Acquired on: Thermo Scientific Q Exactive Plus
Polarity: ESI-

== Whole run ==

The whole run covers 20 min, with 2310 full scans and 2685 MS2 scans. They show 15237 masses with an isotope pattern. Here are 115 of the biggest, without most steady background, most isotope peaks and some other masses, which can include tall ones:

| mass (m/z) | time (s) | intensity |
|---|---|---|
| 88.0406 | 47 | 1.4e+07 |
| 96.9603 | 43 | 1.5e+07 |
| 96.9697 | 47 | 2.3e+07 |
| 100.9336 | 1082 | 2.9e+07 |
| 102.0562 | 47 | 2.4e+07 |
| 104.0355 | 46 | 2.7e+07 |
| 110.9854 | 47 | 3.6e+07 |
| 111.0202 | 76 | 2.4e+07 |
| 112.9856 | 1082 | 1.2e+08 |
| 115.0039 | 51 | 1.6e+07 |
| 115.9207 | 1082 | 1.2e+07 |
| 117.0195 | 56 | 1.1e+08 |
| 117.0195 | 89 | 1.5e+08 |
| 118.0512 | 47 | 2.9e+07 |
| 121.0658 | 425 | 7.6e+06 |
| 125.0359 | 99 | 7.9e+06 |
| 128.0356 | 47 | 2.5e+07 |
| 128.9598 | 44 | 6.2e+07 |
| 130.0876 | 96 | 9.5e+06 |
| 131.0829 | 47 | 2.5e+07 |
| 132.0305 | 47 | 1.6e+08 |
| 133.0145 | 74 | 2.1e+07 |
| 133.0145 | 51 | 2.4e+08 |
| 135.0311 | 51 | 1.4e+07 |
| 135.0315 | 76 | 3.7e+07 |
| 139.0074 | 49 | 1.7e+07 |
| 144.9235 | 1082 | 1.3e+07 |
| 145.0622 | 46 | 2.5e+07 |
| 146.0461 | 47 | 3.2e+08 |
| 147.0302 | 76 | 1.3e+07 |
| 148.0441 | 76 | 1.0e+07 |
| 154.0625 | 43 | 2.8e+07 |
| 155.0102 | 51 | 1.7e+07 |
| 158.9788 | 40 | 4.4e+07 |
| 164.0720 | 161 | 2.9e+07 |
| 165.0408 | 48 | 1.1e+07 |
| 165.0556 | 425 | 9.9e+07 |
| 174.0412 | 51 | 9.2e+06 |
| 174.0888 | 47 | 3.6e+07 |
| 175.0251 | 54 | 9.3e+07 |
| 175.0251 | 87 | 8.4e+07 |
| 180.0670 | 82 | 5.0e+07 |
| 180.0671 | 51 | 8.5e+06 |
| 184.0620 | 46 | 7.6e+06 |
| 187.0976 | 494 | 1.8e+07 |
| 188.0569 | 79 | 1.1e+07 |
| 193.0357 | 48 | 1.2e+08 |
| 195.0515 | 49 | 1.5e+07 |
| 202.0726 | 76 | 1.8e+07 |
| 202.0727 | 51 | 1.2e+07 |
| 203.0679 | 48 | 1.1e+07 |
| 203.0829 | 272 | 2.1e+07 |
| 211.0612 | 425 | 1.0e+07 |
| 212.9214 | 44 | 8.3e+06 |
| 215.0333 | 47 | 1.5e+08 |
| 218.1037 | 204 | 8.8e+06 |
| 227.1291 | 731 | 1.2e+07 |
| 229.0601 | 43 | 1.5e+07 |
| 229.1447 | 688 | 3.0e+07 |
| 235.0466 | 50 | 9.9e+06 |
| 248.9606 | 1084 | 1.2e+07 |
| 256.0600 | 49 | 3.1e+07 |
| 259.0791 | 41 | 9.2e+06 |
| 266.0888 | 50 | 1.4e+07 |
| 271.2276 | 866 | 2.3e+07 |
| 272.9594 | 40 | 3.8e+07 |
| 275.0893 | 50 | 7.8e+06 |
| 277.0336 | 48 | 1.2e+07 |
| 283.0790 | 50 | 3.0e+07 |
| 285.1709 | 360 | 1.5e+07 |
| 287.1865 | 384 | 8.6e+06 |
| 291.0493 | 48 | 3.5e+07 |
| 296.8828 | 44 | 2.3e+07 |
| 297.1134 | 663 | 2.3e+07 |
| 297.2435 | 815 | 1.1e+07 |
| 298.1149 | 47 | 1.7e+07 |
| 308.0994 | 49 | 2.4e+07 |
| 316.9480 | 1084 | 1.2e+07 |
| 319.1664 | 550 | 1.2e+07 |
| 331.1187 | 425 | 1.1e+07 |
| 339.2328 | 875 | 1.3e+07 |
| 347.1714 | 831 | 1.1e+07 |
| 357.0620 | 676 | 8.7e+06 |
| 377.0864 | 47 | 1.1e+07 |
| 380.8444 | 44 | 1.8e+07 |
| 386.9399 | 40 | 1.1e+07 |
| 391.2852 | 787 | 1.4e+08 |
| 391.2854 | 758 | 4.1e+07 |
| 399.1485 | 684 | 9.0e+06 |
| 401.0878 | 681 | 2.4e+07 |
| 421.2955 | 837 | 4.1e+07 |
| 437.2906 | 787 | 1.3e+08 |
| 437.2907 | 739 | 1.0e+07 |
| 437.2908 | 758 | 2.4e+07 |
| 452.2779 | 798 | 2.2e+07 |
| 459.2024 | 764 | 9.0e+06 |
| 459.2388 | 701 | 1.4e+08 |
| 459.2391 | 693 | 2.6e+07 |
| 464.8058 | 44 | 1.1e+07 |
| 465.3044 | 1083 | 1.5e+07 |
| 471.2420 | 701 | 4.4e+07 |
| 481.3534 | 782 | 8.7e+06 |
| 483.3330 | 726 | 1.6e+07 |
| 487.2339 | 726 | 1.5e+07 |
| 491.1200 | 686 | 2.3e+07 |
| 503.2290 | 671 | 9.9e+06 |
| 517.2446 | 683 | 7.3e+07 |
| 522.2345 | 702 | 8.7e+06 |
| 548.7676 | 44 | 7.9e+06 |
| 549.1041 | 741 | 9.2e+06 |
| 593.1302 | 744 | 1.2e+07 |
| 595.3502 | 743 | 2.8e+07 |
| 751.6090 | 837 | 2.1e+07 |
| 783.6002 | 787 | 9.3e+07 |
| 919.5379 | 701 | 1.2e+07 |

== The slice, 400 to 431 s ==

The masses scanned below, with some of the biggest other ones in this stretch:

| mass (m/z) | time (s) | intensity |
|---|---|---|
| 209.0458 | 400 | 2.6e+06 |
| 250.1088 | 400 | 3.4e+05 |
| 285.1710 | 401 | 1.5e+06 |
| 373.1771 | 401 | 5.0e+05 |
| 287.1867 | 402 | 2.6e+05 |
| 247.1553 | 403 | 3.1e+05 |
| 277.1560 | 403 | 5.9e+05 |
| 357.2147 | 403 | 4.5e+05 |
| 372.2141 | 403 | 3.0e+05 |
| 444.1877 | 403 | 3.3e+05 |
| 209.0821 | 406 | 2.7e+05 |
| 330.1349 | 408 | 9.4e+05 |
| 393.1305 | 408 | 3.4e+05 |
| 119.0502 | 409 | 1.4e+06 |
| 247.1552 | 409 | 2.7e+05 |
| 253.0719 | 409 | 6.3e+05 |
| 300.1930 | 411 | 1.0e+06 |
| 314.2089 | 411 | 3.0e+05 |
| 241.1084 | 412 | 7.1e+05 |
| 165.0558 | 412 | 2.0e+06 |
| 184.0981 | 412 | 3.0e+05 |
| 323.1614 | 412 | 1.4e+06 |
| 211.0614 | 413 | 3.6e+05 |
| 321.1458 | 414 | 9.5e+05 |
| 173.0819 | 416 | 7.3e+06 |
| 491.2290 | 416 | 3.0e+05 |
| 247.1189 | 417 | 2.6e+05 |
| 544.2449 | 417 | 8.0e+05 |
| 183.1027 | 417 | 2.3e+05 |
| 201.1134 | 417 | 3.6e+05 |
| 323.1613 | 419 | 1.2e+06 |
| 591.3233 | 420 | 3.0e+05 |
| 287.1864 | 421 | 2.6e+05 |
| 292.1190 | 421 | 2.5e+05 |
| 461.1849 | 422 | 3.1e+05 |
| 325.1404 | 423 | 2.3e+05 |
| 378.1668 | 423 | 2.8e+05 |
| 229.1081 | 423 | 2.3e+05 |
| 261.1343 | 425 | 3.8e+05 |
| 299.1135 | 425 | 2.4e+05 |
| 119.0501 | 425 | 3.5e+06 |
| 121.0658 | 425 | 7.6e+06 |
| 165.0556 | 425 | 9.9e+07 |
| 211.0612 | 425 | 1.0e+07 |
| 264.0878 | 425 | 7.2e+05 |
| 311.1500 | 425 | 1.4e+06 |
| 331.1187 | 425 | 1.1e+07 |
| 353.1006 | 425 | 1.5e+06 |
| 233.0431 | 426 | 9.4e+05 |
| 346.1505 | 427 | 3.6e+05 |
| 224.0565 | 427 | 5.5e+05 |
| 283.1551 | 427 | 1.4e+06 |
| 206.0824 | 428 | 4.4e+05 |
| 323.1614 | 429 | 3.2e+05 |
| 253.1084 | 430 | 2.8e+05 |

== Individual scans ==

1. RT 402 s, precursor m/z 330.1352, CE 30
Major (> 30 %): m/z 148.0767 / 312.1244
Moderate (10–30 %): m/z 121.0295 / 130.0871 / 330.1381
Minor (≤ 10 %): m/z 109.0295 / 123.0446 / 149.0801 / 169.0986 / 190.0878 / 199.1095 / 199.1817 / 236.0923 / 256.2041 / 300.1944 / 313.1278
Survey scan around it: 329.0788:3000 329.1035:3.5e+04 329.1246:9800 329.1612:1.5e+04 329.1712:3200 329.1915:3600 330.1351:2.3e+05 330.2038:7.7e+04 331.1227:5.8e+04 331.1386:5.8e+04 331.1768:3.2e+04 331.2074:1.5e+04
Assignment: C18H20NO5-; most likely C18H21NO5 as [M-H]-. No structure assigned. (p = 0.92).
Peak formulas, by exact mass:
- 121.0295: C7H5O2-
- 130.0871: C6H12NO2-
- 148.0767: C9H10NO-
- 190.0878: C11H12NO2-
- 312.1244: C18H18NO4-
- 330.1381: precursor

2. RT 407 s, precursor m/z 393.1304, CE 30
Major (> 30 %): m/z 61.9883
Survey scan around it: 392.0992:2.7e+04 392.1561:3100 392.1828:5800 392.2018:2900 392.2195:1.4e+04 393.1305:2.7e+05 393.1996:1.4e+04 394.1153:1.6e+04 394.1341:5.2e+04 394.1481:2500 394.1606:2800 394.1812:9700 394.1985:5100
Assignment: Appears at about the same time as scan 1, and the two masses fit one molecule, C18H21NO5, as [M-H]- there and [M+NO3]- here. Without that clue: Tentative formulas, best first: C18H21N2O8-, score 0.81.

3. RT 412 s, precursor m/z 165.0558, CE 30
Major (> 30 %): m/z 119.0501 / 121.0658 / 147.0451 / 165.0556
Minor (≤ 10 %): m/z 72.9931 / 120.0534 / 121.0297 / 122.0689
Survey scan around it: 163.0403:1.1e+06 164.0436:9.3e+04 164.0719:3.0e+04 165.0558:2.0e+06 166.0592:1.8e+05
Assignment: Ion formula C9H9O3-; adduct and structure open. (p = 1.00).
Peak formulas, by exact mass:
- 72.9931: C2HO3-
- 119.0501: C8H7O-
- 121.0297: C7H5O2-
- 121.0658: C8H9O-
- 147.0451: C9H7O2-
- 165.0556: precursor

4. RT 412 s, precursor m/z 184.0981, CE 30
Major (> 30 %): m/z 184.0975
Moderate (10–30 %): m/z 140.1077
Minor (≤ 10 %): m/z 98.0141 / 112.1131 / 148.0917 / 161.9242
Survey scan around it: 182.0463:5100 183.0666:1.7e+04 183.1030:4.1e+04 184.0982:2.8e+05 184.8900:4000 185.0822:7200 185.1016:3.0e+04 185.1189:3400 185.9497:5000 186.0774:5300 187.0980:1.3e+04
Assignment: C9H14NO3-; most likely C9H15NO3 as [M-H]-. No structure assigned. (p = 0.89).
Peak formulas, by exact mass:
- 112.1131: C7H14N-
- 140.1077: C8H14NO-
- 184.0975: precursor

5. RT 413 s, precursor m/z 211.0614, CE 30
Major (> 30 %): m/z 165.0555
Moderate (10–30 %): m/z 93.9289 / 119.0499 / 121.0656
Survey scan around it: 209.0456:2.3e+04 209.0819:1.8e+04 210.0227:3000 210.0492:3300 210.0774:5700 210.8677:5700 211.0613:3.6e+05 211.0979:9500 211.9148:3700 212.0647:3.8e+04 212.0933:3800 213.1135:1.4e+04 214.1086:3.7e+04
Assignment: Ion formula C10H11O5-; adduct and structure open. (p = 1.00). Likely class: Phenylpropanoic acids.
Peak formulas, by exact mass:
- 119.0499: C8H7O-
- 121.0656: C8H9O-
- 165.0555: C9H9O3-

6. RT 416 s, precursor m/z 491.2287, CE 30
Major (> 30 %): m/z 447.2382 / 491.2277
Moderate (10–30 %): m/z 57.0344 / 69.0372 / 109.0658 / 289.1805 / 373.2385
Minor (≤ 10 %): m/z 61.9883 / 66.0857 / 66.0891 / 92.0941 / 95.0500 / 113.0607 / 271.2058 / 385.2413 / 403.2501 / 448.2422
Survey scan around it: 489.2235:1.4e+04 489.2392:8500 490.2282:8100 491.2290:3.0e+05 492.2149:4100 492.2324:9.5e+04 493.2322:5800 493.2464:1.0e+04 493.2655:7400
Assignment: C26H35O9-; most likely C26H36O9 as [M-H]-. No structure assigned. (p = 0.86).
Peak formulas, by exact mass:
- 57.0344: C3H5O-
- 95.0500: C6H7O-
- 109.0658: C7H9O-
- 113.0607: C6H9O2-
- 271.2058: C19H27O-
- 289.1805: C18H25O3-
- 373.2385: C23H33O4-
- 403.2501: C24H35O5-
- 447.2382: C25H35O7-
- 491.2277: precursor

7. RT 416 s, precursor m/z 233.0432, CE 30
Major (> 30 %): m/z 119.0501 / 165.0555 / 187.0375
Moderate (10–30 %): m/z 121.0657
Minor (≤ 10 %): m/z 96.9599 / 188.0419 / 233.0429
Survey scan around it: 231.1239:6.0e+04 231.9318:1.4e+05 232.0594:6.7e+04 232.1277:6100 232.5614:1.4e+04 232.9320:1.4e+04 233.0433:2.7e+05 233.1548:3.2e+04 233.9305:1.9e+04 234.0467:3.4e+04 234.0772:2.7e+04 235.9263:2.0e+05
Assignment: Ion formula C10H10NaO5-; adduct and structure open. This ion alone may not settle the call. (p = 0.98).
Peak formulas, by exact mass:
- 119.0501: C8H7O-
- 121.0657: C8H9O-
- 165.0555: C9H9O3-
- 187.0375: C9H8NaO3-
- 233.0429: precursor

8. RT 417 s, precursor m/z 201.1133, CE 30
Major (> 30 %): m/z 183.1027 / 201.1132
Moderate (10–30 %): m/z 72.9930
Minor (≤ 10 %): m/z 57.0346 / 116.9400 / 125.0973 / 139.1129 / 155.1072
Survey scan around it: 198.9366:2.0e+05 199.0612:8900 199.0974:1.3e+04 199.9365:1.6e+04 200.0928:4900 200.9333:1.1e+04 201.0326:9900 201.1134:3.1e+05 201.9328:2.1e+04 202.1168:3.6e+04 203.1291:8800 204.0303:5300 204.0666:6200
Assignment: Ion formula C10H17O4-; adduct and structure open. (p = 1.00).
Peak formulas, by exact mass:
- 57.0346: C3H5O-
- 72.9930: C2HO3-
- 125.0973: C8H13O-
- 139.1129: C9H15O-
- 155.1072: C9H15O2-
- 183.1027: C10H15O3-
- 201.1132: precursor

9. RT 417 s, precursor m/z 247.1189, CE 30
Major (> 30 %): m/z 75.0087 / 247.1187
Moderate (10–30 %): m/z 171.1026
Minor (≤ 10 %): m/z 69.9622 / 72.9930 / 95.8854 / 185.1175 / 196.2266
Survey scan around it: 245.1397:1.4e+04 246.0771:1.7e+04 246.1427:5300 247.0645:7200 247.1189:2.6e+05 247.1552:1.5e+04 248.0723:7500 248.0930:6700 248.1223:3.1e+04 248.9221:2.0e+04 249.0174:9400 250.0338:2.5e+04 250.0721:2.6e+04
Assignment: Ion formula C11H19O6-; adduct and structure open. (p = 1.00). Likely class: Hydroxy acids and derivatives.
Peak formulas, by exact mass:
- 72.9930: C2HO3-
- 75.0087: C2H3O3-
- 171.1026: C9H15O3-
- 185.1175: C10H17O3-
- 247.1187: precursor

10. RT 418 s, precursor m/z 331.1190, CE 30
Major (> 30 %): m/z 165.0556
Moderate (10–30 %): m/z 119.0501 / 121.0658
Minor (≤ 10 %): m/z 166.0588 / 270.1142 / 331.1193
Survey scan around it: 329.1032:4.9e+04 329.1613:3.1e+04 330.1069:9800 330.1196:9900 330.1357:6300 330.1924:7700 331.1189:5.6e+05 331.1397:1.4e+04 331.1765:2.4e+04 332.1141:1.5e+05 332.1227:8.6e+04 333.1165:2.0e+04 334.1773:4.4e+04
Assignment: Ion formula C18H19O6-; adduct and structure open. (p = 1.00).
Peak formulas, by exact mass:
- 119.0501: C8H7O-
- 121.0658: C8H9O-
- 165.0556: C9H9O3-
- 331.1193: precursor

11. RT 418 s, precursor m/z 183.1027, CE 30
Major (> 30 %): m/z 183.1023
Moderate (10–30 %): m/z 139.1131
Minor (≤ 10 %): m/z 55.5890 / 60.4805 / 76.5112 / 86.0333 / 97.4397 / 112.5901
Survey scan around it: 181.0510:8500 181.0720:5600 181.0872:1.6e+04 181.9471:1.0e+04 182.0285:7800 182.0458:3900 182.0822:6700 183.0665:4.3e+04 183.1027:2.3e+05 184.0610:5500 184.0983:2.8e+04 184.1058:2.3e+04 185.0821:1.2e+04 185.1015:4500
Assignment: Appears at about the same time as scan 8, which has this ion among its fragments, so it may be a piece broken off in the ion source. From this scan alone: Ion formula C10H15O3-; adduct and structure open. This ion alone may not settle the call. (p = 0.97).
Peak formulas, by exact mass:
- 139.1131: C9H15O-
- 183.1023: precursor

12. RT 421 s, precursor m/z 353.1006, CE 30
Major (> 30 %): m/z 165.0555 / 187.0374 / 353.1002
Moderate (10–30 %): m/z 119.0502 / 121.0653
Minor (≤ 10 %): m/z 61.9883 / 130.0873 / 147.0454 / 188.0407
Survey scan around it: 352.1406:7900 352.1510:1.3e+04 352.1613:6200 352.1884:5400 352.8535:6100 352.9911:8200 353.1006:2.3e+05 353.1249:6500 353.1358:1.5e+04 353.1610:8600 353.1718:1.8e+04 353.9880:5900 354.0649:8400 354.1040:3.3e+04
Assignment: Ion formula C18H18NaO6-; adduct and structure open. This ion alone may not settle the call. (p = 0.98).
Peak formulas, by exact mass:
- 119.0502: C8H7O-
- 121.0653: C8H9O-
- 147.0454: C9H7O2-
- 165.0555: C9H9O3-
- 187.0374: C9H8NaO3-
- 353.1002: precursor

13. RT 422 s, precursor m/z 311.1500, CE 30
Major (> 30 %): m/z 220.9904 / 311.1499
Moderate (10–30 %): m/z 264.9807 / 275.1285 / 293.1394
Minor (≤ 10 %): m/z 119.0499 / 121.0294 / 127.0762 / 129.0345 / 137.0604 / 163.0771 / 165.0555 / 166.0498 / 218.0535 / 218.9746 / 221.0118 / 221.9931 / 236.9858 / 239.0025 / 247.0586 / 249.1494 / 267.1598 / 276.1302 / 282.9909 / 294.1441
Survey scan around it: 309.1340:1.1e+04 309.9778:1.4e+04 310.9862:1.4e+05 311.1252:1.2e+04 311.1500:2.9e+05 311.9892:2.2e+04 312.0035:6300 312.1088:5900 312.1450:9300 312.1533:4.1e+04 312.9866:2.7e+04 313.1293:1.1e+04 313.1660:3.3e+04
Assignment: Neutral losses: H2O to 293.1394, 2 H2O to 275.1285, CO2 to 267.1598.

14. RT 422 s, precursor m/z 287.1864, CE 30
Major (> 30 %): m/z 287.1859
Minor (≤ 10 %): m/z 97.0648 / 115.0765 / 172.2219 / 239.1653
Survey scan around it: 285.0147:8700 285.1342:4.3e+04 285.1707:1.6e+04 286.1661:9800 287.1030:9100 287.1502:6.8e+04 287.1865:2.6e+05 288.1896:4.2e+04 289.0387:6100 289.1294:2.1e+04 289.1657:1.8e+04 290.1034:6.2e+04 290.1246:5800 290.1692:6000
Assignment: Ion formula C15H27O5-; adduct and structure open. (p = 0.99).
Peak formulas, by exact mass:
- 115.0765: C6H11O2-
- 239.1653: C14H23O3-
- 287.1859: precursor

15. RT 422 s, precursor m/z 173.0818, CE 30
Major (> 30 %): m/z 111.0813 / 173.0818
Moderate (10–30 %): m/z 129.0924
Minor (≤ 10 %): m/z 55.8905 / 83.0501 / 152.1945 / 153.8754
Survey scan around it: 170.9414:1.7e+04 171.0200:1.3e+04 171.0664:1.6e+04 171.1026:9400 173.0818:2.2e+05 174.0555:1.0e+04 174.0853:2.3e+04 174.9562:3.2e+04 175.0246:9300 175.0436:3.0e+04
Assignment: Ion formula C8H13O4-; adduct and structure open. (p = 1.00).
Peak formulas, by exact mass:
- 83.0501: C5H7O-
- 111.0813: C7H11O-
- 129.0924: C7H13O2-
- 173.0818: precursor

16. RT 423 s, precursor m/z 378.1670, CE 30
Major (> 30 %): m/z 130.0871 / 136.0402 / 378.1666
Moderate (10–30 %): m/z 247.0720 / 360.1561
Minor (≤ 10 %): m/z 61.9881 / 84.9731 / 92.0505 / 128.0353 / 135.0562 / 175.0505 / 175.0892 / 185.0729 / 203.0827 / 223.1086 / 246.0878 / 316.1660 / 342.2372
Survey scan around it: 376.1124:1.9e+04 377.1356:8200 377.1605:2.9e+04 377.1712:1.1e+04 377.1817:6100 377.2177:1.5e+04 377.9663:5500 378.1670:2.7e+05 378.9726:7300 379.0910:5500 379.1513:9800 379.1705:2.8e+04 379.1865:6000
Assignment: Best ion formula, uncertain: C18H24N3O6-. (p = 0.73).
Peak formulas, by exact mass:
- 128.0353: C5H6NO3-
- 130.0871: C6H12NO2-
- 135.0562: C7H7N2O-
- 136.0402: C7H6NO2-
- 246.0878: C12H12N3O3-
- 247.0720: C12H11N2O4-
- 360.1561: C18H22N3O5-
- 378.1666: precursor

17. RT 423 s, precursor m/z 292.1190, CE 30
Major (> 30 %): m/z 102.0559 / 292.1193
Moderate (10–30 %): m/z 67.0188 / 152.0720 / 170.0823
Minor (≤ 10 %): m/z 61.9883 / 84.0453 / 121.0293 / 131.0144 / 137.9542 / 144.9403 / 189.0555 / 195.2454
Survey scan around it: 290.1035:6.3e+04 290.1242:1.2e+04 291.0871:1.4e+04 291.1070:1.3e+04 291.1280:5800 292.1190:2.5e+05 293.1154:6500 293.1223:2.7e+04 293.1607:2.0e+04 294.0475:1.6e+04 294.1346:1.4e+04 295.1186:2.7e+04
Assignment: C15H18NO5-; most likely C15H19NO5 as [M-H]-. No structure assigned. (p = 0.97).
Peak formulas, by exact mass:
- 67.0188: C4H3O-
- 84.0453: C4H6NO-
- 102.0559: C4H8NO2-
- 121.0293: C7H5O2-
- 152.0720: C8H10NO2-
- 170.0823: C8H12NO3-
- 189.0555: C11H9O3-
- 292.1193: precursor

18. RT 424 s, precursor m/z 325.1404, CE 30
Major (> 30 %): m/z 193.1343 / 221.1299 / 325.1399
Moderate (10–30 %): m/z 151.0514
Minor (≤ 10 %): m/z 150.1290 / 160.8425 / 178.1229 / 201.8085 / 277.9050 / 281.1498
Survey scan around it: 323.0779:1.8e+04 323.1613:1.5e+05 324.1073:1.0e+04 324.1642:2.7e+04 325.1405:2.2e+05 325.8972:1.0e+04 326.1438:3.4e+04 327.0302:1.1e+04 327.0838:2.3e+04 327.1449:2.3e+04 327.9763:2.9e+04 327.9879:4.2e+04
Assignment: Best ion formula, uncertain: C15H21N2O6-. (p = 0.51).
Peak formulas, by exact mass:
- 150.1290: C10H16N-
- 151.0514: C7H7N2O2-
- 178.1229: C11H16NO-
- 193.1343: C11H17N2O-
- 221.1299: C12H17N2O2-
- 281.1498: C14H21N2O4-
- 325.1399: precursor

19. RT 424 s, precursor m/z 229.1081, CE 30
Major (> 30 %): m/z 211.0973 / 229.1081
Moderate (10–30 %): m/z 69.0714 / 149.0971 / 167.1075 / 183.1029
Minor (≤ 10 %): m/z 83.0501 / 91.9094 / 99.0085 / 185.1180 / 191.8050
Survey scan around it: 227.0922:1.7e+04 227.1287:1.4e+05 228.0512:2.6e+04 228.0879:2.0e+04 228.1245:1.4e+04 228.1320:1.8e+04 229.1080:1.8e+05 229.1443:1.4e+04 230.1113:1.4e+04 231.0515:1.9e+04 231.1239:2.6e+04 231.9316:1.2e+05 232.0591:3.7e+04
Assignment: Ion formula C11H17O5-; adduct and structure open. (p = 0.99).
Peak formulas, by exact mass:
- 69.0714: C5H9-
- 83.0501: C5H7O-
- 99.0085: C4H3O3-
- 149.0971: C10H13O-
- 167.1075: C10H15O2-
- 183.1029: C10H15O3-
- 185.1180: C10H17O3-
- 211.0973: C11H15O4-
- 229.1081: precursor

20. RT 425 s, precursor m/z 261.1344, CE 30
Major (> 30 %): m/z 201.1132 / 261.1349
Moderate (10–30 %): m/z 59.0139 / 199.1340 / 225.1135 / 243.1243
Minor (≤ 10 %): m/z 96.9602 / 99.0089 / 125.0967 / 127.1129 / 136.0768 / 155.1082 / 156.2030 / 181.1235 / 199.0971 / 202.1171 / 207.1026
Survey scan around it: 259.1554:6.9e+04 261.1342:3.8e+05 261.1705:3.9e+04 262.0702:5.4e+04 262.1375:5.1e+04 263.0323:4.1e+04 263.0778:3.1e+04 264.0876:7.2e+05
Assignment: Ion formula C12H21O6-; adduct and structure open. (p = 1.00).
Peak formulas, by exact mass:
- 59.0139: C2H3O2-
- 155.1082: C9H15O2-
- 199.0971: C10H15O4-
- 199.1340: C11H19O3-
- 201.1132: C10H17O4-
- 207.1026: C12H15O3-
- 225.1135: C12H17O4-
- 243.1243: C12H19O5-
- 261.1349: precursor

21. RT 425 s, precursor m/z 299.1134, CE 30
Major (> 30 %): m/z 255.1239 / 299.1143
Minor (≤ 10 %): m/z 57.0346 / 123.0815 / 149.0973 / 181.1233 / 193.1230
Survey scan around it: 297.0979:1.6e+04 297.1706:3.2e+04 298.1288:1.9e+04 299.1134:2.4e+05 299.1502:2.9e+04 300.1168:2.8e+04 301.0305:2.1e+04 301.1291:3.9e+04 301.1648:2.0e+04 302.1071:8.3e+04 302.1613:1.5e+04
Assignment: Ion formula C14H19O7-; adduct and structure open. (p = 1.00).
Peak formulas, by exact mass:
- 57.0346: C3H5O-
- 123.0815: C8H11O-
- 149.0973: C10H13O-
- 181.1233: C11H17O2-
- 193.1230: C12H17O2-
- 255.1239: C13H19O5-
- 299.1143: precursor

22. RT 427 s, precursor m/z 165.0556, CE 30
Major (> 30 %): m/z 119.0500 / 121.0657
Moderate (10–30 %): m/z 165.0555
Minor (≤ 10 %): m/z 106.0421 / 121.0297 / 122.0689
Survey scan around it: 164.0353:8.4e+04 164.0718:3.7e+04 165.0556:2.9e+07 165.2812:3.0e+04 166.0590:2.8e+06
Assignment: Ion formula C9H9O3-; adduct and structure open. (p = 1.00).
Peak formulas, by exact mass:
- 119.0500: C8H7O-
- 121.0657: C8H9O-
- 165.0555: precursor

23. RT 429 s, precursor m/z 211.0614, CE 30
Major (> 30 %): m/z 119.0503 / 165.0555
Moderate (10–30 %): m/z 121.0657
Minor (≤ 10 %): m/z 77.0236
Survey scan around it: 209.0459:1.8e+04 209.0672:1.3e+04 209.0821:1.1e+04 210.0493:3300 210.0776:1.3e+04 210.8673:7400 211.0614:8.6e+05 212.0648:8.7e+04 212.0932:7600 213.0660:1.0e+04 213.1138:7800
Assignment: Comes out with scan 22, and the two masses fit one molecule, C9H10O3, as [M-H]- there and [M+HCOO]- here. That would make the ion C10H11O5-.
Peak formulas, by exact mass:
- 77.0236: C2H5O3-
- 119.0503: C8H7O-
- 121.0657: C8H9O-
- 165.0555: C9H9O3-

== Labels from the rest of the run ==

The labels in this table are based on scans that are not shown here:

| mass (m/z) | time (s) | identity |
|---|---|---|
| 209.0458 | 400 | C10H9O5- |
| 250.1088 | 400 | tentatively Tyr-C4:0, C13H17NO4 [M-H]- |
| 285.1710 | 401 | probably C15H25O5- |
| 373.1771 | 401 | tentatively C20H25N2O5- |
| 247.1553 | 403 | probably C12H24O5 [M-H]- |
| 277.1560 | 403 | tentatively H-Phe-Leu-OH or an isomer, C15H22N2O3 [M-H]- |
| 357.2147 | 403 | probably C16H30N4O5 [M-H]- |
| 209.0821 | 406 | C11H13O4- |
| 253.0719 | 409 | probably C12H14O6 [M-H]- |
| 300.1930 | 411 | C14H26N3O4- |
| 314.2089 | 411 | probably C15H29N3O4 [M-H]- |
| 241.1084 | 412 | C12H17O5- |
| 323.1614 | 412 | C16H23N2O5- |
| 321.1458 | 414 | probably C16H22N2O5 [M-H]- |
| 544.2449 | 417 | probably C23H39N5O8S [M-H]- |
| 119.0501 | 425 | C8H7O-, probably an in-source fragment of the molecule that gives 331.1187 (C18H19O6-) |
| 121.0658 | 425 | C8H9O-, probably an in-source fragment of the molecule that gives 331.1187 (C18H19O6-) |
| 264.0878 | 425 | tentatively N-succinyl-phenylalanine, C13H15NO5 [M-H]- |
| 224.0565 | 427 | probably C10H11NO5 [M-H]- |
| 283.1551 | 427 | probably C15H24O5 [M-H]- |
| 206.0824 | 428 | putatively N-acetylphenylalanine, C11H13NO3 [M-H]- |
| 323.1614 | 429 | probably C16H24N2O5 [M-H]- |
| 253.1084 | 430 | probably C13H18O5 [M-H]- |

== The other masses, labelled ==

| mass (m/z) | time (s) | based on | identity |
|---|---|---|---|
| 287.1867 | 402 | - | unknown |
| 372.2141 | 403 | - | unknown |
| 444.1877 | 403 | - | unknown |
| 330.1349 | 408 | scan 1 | probably C18H21NO5 [M-H]- |
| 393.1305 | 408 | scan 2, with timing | probably [M+NO3]- of the molecule that gives 330.1349 (C18H21NO5) |
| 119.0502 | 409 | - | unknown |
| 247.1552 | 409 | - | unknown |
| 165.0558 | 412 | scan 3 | C9H9O3- |
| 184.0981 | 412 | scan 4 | probably C9H15NO3 [M-H]- |
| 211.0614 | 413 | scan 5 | C10H11O5- |
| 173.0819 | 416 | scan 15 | C8H13O4- |
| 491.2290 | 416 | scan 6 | probably C26H36O9 [M-H]- |
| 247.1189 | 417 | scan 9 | C11H19O6- |
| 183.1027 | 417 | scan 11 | probably C10H15O3- |
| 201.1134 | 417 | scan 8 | C10H17O4- |
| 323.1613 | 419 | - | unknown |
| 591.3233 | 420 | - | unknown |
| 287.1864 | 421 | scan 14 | C15H27O5- |
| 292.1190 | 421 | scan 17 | probably C15H19NO5 [M-H]- |
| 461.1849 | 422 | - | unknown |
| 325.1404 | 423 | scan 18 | tentatively C15H21N2O6- |
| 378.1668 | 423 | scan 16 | tentatively C18H24N3O6- |
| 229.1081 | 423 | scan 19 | C11H17O5- |
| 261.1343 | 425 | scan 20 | C12H21O6- |
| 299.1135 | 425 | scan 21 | C14H19O7- |
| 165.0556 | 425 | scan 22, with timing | probably [M-H]- of the molecule that gives 211.0612 (C9H10O3) |
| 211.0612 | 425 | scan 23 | C10H11O5-, which with 165.0556, 233.0431, 331.1187 and 353.1006 fits [M+HCOO]- of C9H10O3 |
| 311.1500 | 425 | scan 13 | unknown |
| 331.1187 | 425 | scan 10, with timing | probably [2M-H]- of the molecule that gives 211.0612 (C9H10O3) |
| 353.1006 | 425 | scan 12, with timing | probably [2M+Na-2H]- of the molecule that gives 211.0612 (C9H10O3) |
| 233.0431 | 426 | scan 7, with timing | probably [M-H+HCOONa]- of the molecule that gives 211.0612 (C9H10O3) |
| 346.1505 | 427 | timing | probably [M+NO3]- of the molecule that gives 283.1551 (C15H24O5) |

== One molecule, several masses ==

- At 408 s, 2 masses probably come from one molecule, C18H21NO5: 330.1349 [M-H]- and 393.1305 [M+NO3]-.
- At 425 s, 5 masses probably come from one molecule, C9H10O3: 211.0612 [M+HCOO]-, 165.0556 [M-H]-, 233.0431 [M-H+HCOONa]-, 331.1187 [2M-H]- and 353.1006 [2M+Na-2H]-.
- At 427 s, 2 masses probably come from one molecule, C15H24O5: 283.1551 [M-H]- and 346.1505 [M+NO3]-.